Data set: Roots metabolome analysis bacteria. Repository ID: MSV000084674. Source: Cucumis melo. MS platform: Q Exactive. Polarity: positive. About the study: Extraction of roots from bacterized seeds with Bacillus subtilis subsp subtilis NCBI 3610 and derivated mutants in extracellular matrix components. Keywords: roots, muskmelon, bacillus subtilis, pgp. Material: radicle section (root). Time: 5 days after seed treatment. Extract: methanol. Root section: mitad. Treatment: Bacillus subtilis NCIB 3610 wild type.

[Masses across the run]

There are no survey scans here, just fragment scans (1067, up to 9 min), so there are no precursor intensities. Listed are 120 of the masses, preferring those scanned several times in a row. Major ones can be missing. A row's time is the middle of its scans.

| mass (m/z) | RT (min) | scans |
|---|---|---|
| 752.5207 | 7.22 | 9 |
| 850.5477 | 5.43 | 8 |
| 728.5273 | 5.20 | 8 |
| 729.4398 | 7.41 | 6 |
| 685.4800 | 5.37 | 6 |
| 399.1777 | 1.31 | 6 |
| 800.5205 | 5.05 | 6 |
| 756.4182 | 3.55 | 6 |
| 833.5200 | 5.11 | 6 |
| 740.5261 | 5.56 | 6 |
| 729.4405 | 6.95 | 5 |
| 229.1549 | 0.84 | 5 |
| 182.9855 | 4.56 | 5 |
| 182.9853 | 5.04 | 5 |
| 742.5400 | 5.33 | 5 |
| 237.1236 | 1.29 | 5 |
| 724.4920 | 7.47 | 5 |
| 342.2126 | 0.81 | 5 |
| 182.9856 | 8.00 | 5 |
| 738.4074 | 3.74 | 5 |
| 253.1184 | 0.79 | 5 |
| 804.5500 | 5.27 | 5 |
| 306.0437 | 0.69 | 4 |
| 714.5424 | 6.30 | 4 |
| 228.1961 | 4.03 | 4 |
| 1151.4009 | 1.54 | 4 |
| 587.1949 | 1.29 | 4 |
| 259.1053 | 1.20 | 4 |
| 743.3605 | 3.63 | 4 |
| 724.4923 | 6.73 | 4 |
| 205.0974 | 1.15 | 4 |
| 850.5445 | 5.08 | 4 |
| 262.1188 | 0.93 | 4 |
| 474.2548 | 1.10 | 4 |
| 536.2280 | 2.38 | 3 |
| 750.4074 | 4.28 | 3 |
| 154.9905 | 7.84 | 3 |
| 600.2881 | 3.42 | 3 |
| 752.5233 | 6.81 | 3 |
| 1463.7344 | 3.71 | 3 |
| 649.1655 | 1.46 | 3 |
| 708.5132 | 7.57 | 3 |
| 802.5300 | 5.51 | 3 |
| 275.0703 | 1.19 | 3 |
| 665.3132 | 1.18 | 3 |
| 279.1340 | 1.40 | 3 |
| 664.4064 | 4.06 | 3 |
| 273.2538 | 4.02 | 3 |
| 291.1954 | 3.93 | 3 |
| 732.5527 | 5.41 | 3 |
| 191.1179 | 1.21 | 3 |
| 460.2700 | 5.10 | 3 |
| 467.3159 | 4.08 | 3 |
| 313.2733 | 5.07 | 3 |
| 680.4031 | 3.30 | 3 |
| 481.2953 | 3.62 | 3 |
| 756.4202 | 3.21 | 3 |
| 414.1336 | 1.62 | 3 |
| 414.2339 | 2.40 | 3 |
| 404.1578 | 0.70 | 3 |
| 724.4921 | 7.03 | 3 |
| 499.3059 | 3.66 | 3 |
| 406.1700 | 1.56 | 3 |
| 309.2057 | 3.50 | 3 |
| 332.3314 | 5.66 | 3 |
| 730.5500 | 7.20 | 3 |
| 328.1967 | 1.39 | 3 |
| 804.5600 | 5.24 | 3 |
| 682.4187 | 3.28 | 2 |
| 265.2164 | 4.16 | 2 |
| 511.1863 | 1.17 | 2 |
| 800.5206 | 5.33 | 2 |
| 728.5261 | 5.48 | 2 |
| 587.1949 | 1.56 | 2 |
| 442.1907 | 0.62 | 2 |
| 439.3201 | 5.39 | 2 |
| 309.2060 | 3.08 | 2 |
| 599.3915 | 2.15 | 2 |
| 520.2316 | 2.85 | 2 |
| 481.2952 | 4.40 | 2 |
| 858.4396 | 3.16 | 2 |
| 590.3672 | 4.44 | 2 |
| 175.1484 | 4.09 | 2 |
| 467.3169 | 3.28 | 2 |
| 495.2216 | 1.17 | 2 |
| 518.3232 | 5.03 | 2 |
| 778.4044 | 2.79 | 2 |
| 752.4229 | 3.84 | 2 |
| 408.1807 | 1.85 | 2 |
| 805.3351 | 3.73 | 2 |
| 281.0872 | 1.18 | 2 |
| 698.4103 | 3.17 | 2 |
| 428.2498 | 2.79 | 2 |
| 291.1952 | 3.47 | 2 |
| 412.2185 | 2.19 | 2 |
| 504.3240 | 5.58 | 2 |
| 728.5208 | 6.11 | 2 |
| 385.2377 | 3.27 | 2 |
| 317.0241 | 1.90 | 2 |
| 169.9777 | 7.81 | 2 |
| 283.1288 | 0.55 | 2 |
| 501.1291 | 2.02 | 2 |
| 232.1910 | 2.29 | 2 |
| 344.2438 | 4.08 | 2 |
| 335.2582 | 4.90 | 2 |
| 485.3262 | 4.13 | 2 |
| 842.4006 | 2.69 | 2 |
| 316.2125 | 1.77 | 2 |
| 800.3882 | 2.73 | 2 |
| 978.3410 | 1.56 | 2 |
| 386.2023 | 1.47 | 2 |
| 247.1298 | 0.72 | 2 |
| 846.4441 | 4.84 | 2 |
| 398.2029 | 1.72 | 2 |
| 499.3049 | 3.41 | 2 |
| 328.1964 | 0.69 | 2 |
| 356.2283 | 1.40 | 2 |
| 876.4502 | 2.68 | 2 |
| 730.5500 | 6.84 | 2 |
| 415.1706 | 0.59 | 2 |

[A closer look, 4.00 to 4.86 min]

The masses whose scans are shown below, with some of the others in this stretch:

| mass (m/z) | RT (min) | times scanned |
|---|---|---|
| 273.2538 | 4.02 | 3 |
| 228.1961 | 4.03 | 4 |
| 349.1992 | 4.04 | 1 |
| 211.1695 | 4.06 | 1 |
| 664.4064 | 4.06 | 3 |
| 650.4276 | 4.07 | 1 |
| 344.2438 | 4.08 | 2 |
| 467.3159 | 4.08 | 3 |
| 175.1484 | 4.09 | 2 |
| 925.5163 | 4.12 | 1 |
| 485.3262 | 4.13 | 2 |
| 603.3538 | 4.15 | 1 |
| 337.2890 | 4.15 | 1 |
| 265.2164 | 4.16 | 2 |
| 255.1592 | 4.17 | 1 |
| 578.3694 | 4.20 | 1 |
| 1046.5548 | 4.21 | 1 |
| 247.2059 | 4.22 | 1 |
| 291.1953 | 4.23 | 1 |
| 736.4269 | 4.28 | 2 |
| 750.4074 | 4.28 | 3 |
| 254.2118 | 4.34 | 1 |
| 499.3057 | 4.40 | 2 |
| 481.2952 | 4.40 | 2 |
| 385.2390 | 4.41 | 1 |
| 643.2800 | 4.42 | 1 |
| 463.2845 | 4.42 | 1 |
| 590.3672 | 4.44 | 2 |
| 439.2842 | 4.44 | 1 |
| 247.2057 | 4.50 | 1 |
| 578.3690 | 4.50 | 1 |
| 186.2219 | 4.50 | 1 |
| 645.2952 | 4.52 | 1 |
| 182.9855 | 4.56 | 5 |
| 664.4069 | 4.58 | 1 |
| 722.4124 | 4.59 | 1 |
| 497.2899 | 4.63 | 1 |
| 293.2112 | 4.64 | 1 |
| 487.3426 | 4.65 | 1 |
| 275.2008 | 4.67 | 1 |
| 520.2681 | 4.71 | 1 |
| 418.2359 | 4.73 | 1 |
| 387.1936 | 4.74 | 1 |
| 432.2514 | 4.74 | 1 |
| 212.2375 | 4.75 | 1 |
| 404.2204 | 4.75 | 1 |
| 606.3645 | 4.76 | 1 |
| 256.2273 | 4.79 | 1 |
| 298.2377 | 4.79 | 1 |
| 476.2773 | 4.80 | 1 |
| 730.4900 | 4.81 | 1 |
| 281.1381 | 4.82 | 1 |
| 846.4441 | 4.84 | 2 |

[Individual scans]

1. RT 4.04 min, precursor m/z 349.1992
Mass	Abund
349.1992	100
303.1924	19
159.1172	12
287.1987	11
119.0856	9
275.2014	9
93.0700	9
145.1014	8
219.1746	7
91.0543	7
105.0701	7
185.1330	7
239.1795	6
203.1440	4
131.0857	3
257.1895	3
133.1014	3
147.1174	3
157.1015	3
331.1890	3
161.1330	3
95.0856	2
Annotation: Tentative composition C18H30NaO5+. Confidence 0.79.
Peak assignments: 91.0543: C7H7+; 93.0700: C7H9+; 95.0856: C7H11+; 105.0701: C8H9+; 119.0856: C9H11+; 131.0857: C10H11+; 133.1014: C10H13+; 145.1014: C11H13+; 147.1174: C11H15+; 157.1015: C12H13+; 159.1172: C12H15+; 161.1330: C12H17+; 185.1330: C14H17+; 203.1440: C14H19O+; 219.1746: C15H23O+; 257.1895: C18H25O+; 275.2014: C18H27O2+; 287.1987: C17H28NaO2+; 303.1924: C17H28NaO3+; 331.1890: C18H28NaO4+; 349.1992: precursor

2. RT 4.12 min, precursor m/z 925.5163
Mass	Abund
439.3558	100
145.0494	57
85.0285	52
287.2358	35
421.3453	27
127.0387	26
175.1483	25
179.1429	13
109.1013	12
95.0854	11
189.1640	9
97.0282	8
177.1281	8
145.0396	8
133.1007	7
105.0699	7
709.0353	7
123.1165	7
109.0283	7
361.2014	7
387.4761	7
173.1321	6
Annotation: Tentative composition C48H77O17+. Confidence 0.87.
Peak assignments: 85.0285: C4H5O2+; 95.0854: C7H11+; 97.0282: C5H5O2+; 105.0699: C8H9+; 109.0283: C6H5O2+; 109.1013: C8H13+; 123.1165: C9H15+; 127.0387: C6H7O3+; 133.1007: C10H13+; 145.0494: C6H9O4+; 173.1321: C13H17+; 175.1483: C13H19+; 177.1281: C12H17O+; 179.1429: C12H19O+; 189.1640: C14H21+; 287.2358: C20H31O+; 361.2014: C21H29O5+; 421.3453: C30H45O+; 439.3558: C30H47O2+

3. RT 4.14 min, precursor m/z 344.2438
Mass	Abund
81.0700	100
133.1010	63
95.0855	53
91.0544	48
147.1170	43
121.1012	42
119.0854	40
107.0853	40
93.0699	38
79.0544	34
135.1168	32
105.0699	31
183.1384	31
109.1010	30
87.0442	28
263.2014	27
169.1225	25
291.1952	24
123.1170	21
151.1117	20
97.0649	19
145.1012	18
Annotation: C18H34NO5+; most likely C18H30O5 as [M+NH4]+. No structure assigned. Confidence 0.89.
Peak assignments: 79.0544: C6H7+; 81.0700: C6H9+; 87.0442: C4H7O2+; 91.0544: C7H7+; 93.0699: C7H9+; 95.0855: C7H11+; 97.0649: C6H9O+; 105.0699: C8H9+; 107.0853: C8H11+; 109.1010: C8H13+; 119.0854: C9H11+; 121.1012: C9H13+; 123.1170: C9H15+; 133.1010: C10H13+; 135.1168: C10H15+; 145.1012: C11H13+; 147.1170: C11H15+; 151.1117: C10H15O+; 169.1225: C10H17O2+; 183.1384: C11H19O2+; 263.2014: C17H27O2+; 291.1952: C18H27O3+

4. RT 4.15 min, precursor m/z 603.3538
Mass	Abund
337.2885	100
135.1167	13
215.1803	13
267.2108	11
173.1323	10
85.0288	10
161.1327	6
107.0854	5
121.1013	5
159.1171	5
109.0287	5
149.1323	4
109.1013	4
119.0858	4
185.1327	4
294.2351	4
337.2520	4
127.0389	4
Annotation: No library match. Ranked ion formulas (unconfirmed): C34H51O9+ 0.78. If right, neutral C34H50O9, [M+H]+. Assuming C34H51O9+: peaks explained: 337.2885 C25H37+, 337.2520 C24H33O+, 267.2108 C20H27+, 215.1803 C16H23+, 185.1327 C14H17+, 173.1323 C13H17+, 161.1327 C12H17+, 159.1171 C12H15+, 149.1323 C11H17+, 135.1167 C10H15+, 127.0389 C6H7O3+, 121.1013 C9H13+, 119.0858 C9H11+, 109.1013 C8H13+, 109.0287 C6H5O2+, 107.0854 C8H11+, 85.0288 C4H5O2+.

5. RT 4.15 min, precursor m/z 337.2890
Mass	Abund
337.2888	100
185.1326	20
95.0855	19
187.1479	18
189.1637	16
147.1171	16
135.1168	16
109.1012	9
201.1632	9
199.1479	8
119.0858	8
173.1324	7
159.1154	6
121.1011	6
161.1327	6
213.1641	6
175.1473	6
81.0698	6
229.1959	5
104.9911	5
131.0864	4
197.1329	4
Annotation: Tentative composition C25H37+. Confidence 0.53.
Peak assignments: 81.0698: C6H9+; 95.0855: C7H11+; 109.1012: C8H13+; 119.0858: C9H11+; 121.1011: C9H13+; 131.0864: C10H11+; 135.1168: C10H15+; 147.1171: C11H15+; 161.1327: C12H17+; 173.1324: C13H17+; 175.1473: C13H19+; 185.1326: C14H17+; 187.1479: C14H19+; 189.1637: C14H21+; 197.1329: C15H17+; 199.1479: C15H19+; 201.1632: C15H21+; 213.1641: C16H21+; 229.1959: C17H25+; 337.2888: precursor

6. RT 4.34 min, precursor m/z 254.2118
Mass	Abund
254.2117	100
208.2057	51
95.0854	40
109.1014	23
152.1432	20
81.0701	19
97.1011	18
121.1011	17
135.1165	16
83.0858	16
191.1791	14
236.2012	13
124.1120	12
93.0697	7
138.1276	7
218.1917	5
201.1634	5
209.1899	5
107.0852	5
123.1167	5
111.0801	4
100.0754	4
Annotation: Ion formula C15H28NO2+; adduct and structure open. Confidence 0.99.
Peak assignments: 81.0701: C6H9+; 83.0858: C6H11+; 93.0697: C7H9+; 95.0854: C7H11+; 97.1011: C7H13+; 100.0754: C5H10NO+; 107.0852: C8H11+; 109.1014: C8H13+; 111.0801: C7H11O+; 121.1011: C9H13+; 123.1167: C9H15+; 124.1120: C8H14N+; 135.1165: C10H15+; 138.1276: C9H16N+; 152.1432: C10H18N+; 191.1791: C14H23+; 201.1634: C15H21+; 208.2057: C14H26N+; 209.1899: C14H25O+; 236.2012: C15H26NO+; 254.2117: precursor

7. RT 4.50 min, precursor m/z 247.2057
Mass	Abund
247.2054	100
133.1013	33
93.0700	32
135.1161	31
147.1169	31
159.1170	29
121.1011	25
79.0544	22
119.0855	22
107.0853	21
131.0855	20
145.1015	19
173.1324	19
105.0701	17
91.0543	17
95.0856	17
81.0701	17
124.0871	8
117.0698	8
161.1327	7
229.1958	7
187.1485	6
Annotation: Ion formula C17H27O+; adduct and structure open. Confidence 1.00.
Peak assignments: 79.0544: C6H7+; 81.0701: C6H9+; 91.0543: C7H7+; 93.0700: C7H9+; 95.0856: C7H11+; 105.0701: C8H9+; 107.0853: C8H11+; 117.0698: C9H9+; 119.0855: C9H11+; 121.1011: C9H13+; 131.0855: C10H11+; 133.1013: C10H13+; 135.1161: C10H15+; 145.1015: C11H13+; 147.1169: C11H15+; 159.1170: C12H15+; 161.1327: C12H17+; 173.1324: C13H17+; 187.1485: C14H19+; 229.1958: C17H25+; 247.2054: precursor

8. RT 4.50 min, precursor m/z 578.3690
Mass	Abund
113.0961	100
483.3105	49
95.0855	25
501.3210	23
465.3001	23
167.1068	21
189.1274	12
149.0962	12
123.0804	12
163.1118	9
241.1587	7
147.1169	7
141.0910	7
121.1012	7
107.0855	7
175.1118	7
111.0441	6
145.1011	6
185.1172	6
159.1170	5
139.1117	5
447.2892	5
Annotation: Level 3: C32H48O8 | [M+NH4]+ | Dihydrocucurbitacin b or isomer | CC(=O)OC(C)(C)CCC(=O)C(C)(O)C1C(O)CC2(C)C3CC=C4C(CC(O)C(=O)C4(C)C)C3(C)C(=O)CC12C.
Peak assignments: 95.0855: C7H11+; 107.0855: C8H11+; 111.0441: C6H7O2+; 113.0961: C7H13O+; 121.1012: C9H13+; 123.0804: C8H11O+; 139.1117: C9H15O+; 141.0910: C8H13O2+; 145.1011: C11H13+; 147.1169: C11H15+; 149.0962: C10H13O+; 159.1170: C12H15+; 163.1118: C11H15O+; 167.1068: C10H15O2+; 175.1118: C12H15O+; 185.1172: C10H17O3+; 189.1274: C13H17O+; 447.2892: C30H39O3+; 465.3001: C30H41O4+; 483.3105: C30H43O5+; 501.3210: C30H45O6+

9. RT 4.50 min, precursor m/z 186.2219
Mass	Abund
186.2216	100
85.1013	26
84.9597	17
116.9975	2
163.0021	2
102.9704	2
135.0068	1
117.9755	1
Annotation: Ion formula C12H28N+; adduct and structure open. Confidence 0.99.
Peak assignments: 85.1013: C6H13+; 186.2216: precursor

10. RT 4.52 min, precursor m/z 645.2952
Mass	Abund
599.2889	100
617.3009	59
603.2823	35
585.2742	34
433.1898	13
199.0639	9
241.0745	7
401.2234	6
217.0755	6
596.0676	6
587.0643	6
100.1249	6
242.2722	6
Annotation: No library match. No confident formula. Losses from the precursor: CO to 617.3009, C2H2O to 603.2823, CH2O2 to 599.2889, C2H4O2 to 585.2742.

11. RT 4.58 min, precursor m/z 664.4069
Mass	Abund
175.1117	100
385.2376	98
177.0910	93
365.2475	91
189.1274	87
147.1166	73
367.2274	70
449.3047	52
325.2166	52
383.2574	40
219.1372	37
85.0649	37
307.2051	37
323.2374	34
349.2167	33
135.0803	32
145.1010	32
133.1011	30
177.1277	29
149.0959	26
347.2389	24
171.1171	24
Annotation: Ion formula C36H58NO10+; adduct and structure open. Confidence 0.92.
Peak assignments: 85.0649: C5H9O+; 133.1011: C10H13+; 135.0803: C9H11O+; 145.1010: C11H13+; 147.1166: C11H15+; 149.0959: C10H13O+; 171.1171: C13H15+; 175.1117: C12H15O+; 177.0910: C11H13O2+; 177.1277: C12H17O+; 189.1274: C13H17O+; 219.1372: C14H19O2+; 307.2051: C22H27O+; 323.2374: C23H31O+; 325.2166: C22H29O2+; 347.2389: C25H31O+; 349.2167: C24H29O2+; 365.2475: C25H33O2+; 367.2274: C24H31O3+; 383.2574: C25H35O3+; 385.2376: C24H33O4+

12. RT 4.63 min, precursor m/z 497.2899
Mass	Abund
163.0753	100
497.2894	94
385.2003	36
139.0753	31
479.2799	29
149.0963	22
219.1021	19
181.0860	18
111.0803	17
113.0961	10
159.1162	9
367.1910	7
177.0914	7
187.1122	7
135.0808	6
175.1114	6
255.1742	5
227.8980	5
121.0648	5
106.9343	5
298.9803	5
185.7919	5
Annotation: Ion formula C30H41O6+; adduct and structure open. May be an in-source fragment. Confidence 1.00.
Peak assignments: 111.0803: C7H11O+; 113.0961: C7H13O+; 121.0648: C8H9O+; 135.0808: C9H11O+; 139.0753: C8H11O2+; 149.0963: C10H13O+; 159.1162: C12H15+; 163.0753: C10H11O2+; 175.1114: C12H15O+; 177.0914: C11H13O2+; 181.0860: C10H13O3+; 187.1122: C13H15O+; 219.1021: C13H15O3+; 255.1742: C18H23O+; 367.1910: C23H27O4+; 385.2003: C23H29O5+; 479.2799: C30H39O5+; 497.2894: precursor

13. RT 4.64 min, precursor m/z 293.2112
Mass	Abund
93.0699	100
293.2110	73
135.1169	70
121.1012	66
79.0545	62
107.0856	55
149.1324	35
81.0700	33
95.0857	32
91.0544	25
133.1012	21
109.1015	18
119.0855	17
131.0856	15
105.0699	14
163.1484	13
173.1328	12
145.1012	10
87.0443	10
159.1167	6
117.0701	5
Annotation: Ion formula C18H29O3+; adduct and structure open. Confidence 1.00.
Peak assignments: 79.0545: C6H7+; 81.0700: C6H9+; 87.0443: C4H7O2+; 91.0544: C7H7+; 93.0699: C7H9+; 95.0857: C7H11+; 105.0699: C8H9+; 107.0856: C8H11+; 109.1015: C8H13+; 117.0701: C9H9+; 119.0855: C9H11+; 121.1012: C9H13+; 131.0856: C10H11+; 133.1012: C10H13+; 135.1169: C10H15+; 145.1012: C11H13+; 149.1324: C11H17+; 159.1167: C12H15+; 163.1484: C12H19+; 173.1328: C13H17+; 293.2110: precursor

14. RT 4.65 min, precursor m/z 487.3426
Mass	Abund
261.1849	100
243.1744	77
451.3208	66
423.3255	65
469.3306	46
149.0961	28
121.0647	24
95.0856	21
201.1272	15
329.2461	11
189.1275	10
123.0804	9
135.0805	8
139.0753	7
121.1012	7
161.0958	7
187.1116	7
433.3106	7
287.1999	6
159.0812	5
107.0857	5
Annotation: Ion formula C30H47O5+; adduct and structure open. Confidence 1.00.
Peak assignments: 95.0856: C7H11+; 107.0857: C8H11+; 121.0647: C8H9O+; 121.1012: C9H13+; 123.0804: C8H11O+; 135.0805: C9H11O+; 139.0753: C8H11O2+; 149.0961: C10H13O+; 159.0812: C11H11O+; 161.0958: C11H13O+; 187.1116: C13H15O+; 189.1275: C13H17O+; 201.1272: C14H17O+; 243.1744: C17H23O+; 261.1849: C17H25O2+; 287.1999: C19H27O2+; 423.3255: C29H43O2+; 433.3106: C30H41O2+; 451.3208: C30H43O3+; 469.3306: C30H45O4+

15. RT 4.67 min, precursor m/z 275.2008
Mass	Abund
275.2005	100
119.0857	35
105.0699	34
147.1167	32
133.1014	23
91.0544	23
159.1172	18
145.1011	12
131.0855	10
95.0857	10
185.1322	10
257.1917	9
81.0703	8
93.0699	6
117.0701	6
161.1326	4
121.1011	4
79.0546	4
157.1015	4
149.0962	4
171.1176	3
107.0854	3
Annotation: Ion formula C18H27O2+; adduct and structure open. Confidence 1.00.
Peak assignments: 79.0546: C6H7+; 81.0703: C6H9+; 91.0544: C7H7+; 93.0699: C7H9+; 95.0857: C7H11+; 105.0699: C8H9+; 107.0854: C8H11+; 117.0701: C9H9+; 119.0857: C9H11+; 121.1011: C9H13+; 131.0855: C10H11+; 133.1014: C10H13+; 145.1011: C11H13+; 147.1167: C11H15+; 149.0962: C10H13O+; 157.1015: C12H13+; 159.1172: C12H15+; 161.1326: C12H17+; 171.1176: C13H15+; 185.1322: C14H17+; 275.2005: precursor

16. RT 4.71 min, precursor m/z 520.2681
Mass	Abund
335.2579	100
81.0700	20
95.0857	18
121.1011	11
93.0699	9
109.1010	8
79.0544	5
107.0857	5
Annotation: Ion formula C24H43NO9P+; adduct and structure open. Confidence 0.99. Class: Glycerophospholipids.
Peak assignments: 79.0544: C6H7+; 81.0700: C6H9+; 93.0699: C7H9+; 95.0857: C7H11+; 107.0857: C8H11+; 109.1010: C8H13+; 121.1011: C9H13+; 335.2579: C21H35O3+

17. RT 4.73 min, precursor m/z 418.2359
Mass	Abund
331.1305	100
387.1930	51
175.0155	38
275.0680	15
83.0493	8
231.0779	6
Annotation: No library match. Ranked ion formulas (unconfirmed): C20H37NO6P+ 0.60. If right, neutral C20H36NO6P, [M+H]+. Assuming C20H37NO6P+: peaks explained: 387.1930 C19H32O6P+, 331.1305 C15H24O6P+, 275.0680 C11H16O6P+, 231.0779 C10H16O4P+, 175.0155 C6H8O4P+, 83.0493 C5H7O+. Losses from the precursor: CH5N to 387.1930.

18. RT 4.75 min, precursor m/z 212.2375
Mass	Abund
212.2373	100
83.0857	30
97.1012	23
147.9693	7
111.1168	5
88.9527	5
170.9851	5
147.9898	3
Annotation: Ion formula C14H30N+; adduct and structure open. Confidence 1.00.
Peak assignments: 83.0857: C6H11+; 97.1012: C7H13+; 111.1168: C8H15+; 212.2373: precursor

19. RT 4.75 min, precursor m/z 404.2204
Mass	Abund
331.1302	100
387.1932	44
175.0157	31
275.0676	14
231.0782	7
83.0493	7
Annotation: Likely metal adduct ion. Confidence 0.57.

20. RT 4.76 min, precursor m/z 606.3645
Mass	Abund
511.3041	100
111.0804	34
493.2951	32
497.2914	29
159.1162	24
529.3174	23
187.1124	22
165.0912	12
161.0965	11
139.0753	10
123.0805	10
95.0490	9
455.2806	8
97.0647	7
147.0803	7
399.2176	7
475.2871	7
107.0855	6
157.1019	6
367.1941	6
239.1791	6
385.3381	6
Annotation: C33H52NO9+; most likely C33H48O9 as [M+NH4]+. No structure assigned. Confidence 0.98.
Peak assignments: 95.0490: C6H7O+; 97.0647: C6H9O+; 107.0855: C8H11+; 111.0804: C7H11O+; 123.0805: C8H11O+; 139.0753: C8H11O2+; 147.0803: C10H11O+; 157.1019: C12H13+; 159.1162: C12H15+; 161.0965: C11H13O+; 165.0912: C10H13O2+; 187.1124: C13H15O+; 239.1791: C18H23+; 399.2176: C24H31O5+; 455.2806: C28H39O5+; 493.2951: C31H41O5+; 497.2914: C30H41O6+; 511.3041: C31H43O6+; 529.3174: C31H45O7+

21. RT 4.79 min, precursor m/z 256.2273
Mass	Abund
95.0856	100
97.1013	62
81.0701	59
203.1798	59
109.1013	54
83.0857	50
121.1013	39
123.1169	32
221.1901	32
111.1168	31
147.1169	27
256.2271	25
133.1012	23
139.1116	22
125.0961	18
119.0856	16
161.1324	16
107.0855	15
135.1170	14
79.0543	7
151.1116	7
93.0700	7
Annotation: Ion formula C15H30NO2+; adduct and structure open. Confidence 0.99.
Peak assignments: 79.0543: C6H7+; 81.0701: C6H9+; 83.0857: C6H11+; 93.0700: C7H9+; 95.0856: C7H11+; 97.1013: C7H13+; 107.0855: C8H11+; 109.1013: C8H13+; 111.1168: C8H15+; 119.0856: C9H11+; 121.1013: C9H13+; 123.1169: C9H15+; 125.0961: C8H13O+; 133.1012: C10H13+; 135.1170: C10H15+; 139.1116: C9H15O+; 161.1324: C12H17+; 203.1798: C15H23+; 221.1901: C15H25O+; 256.2271: precursor

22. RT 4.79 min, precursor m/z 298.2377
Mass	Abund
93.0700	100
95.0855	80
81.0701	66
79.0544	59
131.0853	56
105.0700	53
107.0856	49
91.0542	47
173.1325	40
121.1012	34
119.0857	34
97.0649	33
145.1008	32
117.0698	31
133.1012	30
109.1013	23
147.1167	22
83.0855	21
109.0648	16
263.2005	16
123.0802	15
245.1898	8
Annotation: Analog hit: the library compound | C=C(C(=O)O)C1CCC2(C)CCCC(=C)C2C1O | [M+NH4]+ | delta +30.0470 | +C2H6. 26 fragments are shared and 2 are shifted. Ion C17H32NO3+, neutral C17H28O3. The scaffold is a hypothesis.
Peak assignments: 79.0544: C6H7+; 81.0701: C6H9+; 83.0855: C6H11+; 91.0542: C7H7+; 93.0700: C7H9+; 95.0855: C7H11+; 97.0649: C6H9O+; 105.0700: C8H9+; 107.0856: C8H11+; 109.0648: C7H9O+; 109.1013: C8H13+; 117.0698: C9H9+; 119.0857: C9H11+; 121.1012: C9H13+; 123.0802: C8H11O+; 131.0853: C10H11+; 133.1012: C10H13+; 145.1008: C11H13+; 147.1167: C11H15+

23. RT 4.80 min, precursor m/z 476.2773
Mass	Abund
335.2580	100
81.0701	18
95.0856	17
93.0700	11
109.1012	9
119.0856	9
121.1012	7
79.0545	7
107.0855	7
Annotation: LPE 18:3, C23H42NO7P, [M+H]+; lysophosphatidylethanolamine by its class-specific fragments.
Peak assignments: 79.0545: C6H7+; 81.0701: C6H9+; 93.0700: C7H9+; 95.0856: C7H11+; 107.0855: C8H11+; 109.1012: C8H13+; 119.0856: C9H11+; 121.1012: C9H13+; 335.2580: C21H35O3+

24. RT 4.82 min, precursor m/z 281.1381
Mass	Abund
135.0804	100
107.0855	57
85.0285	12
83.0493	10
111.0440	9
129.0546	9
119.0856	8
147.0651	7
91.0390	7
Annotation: Ion formula C15H21O5+; adduct and structure open. Confidence 0.99.
Peak assignments: 83.0493: C5H7O+; 85.0285: C4H5O2+; 91.0390: C3H7O3+; 107.0855: C8H11+; 111.0440: C6H7O2+; 119.0856: C9H11+; 129.0546: C6H9O3+; 135.0804: C9H11O+; 147.0651: C6H11O4+
Candidates for C15H22O6 [M+H-H2O]+, with the chance of each: 0.09 Cc1ccc(C2OC(CO)C(O)C(C(O)CO)O2)cc1C; 0.05 Cc1ccc(C2OCC(O)C(C(O)C(O)CO)O2)c(C)c1; 0.86 other

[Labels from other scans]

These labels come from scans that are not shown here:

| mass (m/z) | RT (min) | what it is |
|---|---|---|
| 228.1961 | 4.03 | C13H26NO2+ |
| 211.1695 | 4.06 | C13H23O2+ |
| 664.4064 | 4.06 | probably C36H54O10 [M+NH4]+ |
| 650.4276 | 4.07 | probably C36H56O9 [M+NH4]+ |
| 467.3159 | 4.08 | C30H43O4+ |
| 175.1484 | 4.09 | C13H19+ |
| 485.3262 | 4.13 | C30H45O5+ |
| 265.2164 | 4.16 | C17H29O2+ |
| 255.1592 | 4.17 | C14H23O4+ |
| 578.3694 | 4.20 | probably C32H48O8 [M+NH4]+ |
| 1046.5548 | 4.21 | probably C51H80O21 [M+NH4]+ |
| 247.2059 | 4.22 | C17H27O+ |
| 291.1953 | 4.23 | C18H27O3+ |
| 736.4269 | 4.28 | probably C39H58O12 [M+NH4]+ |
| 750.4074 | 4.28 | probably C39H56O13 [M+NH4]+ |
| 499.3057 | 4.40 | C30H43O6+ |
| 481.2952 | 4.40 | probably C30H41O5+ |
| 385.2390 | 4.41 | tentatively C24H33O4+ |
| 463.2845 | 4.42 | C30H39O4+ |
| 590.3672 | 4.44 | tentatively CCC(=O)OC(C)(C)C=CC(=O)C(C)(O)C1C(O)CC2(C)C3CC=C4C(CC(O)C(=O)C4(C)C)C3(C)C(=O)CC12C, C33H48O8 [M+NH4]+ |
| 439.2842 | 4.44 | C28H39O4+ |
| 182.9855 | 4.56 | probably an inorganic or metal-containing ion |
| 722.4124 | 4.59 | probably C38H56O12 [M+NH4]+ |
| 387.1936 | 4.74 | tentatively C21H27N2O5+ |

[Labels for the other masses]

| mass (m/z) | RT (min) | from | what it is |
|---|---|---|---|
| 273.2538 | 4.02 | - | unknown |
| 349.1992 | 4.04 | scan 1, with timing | probably [M+Na]+ of the molecule that gives 344.2438 (C18H30O5) |
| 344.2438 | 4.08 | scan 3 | probably C18H30O5 [M+NH4]+ |
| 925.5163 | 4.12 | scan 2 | tentatively C48H77O17+ |
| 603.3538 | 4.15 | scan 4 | unknown |
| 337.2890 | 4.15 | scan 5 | tentatively C25H37+ |
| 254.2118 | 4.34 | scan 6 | C15H28NO2+ |
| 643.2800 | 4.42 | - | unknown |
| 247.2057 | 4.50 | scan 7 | C17H27O+ |
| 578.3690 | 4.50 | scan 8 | tentatively Dihydrocucurbitacin b or an isomer, C32H48O8 [M+NH4]+ |
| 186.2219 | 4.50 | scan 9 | C12H28N+ |
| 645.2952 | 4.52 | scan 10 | unknown |
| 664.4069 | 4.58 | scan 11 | C36H58NO10+ |
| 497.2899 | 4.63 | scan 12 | C30H41O6+ |
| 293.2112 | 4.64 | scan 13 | C18H29O3+ |
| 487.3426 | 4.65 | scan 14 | C30H47O5+ |
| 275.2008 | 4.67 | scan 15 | C18H27O2+ |
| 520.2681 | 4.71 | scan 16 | C24H43NO9P+ |
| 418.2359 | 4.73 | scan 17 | unknown |
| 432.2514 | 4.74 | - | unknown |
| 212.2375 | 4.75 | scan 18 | C14H30N+ |
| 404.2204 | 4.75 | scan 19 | probably a metal adduct ion |
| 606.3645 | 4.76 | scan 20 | probably C33H48O9 [M+NH4]+ |
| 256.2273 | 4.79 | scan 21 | C15H30NO2+ |
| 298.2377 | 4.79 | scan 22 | probably C17H28O3 [M+NH4]+ |
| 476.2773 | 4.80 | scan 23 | LPE 18:3, C23H42NO7P [M+H]+ |
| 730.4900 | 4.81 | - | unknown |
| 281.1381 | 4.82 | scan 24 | C15H21O5+ |
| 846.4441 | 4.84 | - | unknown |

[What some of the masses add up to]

- At 4.08 min, 2 masses probably come from one molecule, C18H30O5: 344.2438 [M+NH4]+ and 349.1992 [M+Na]+.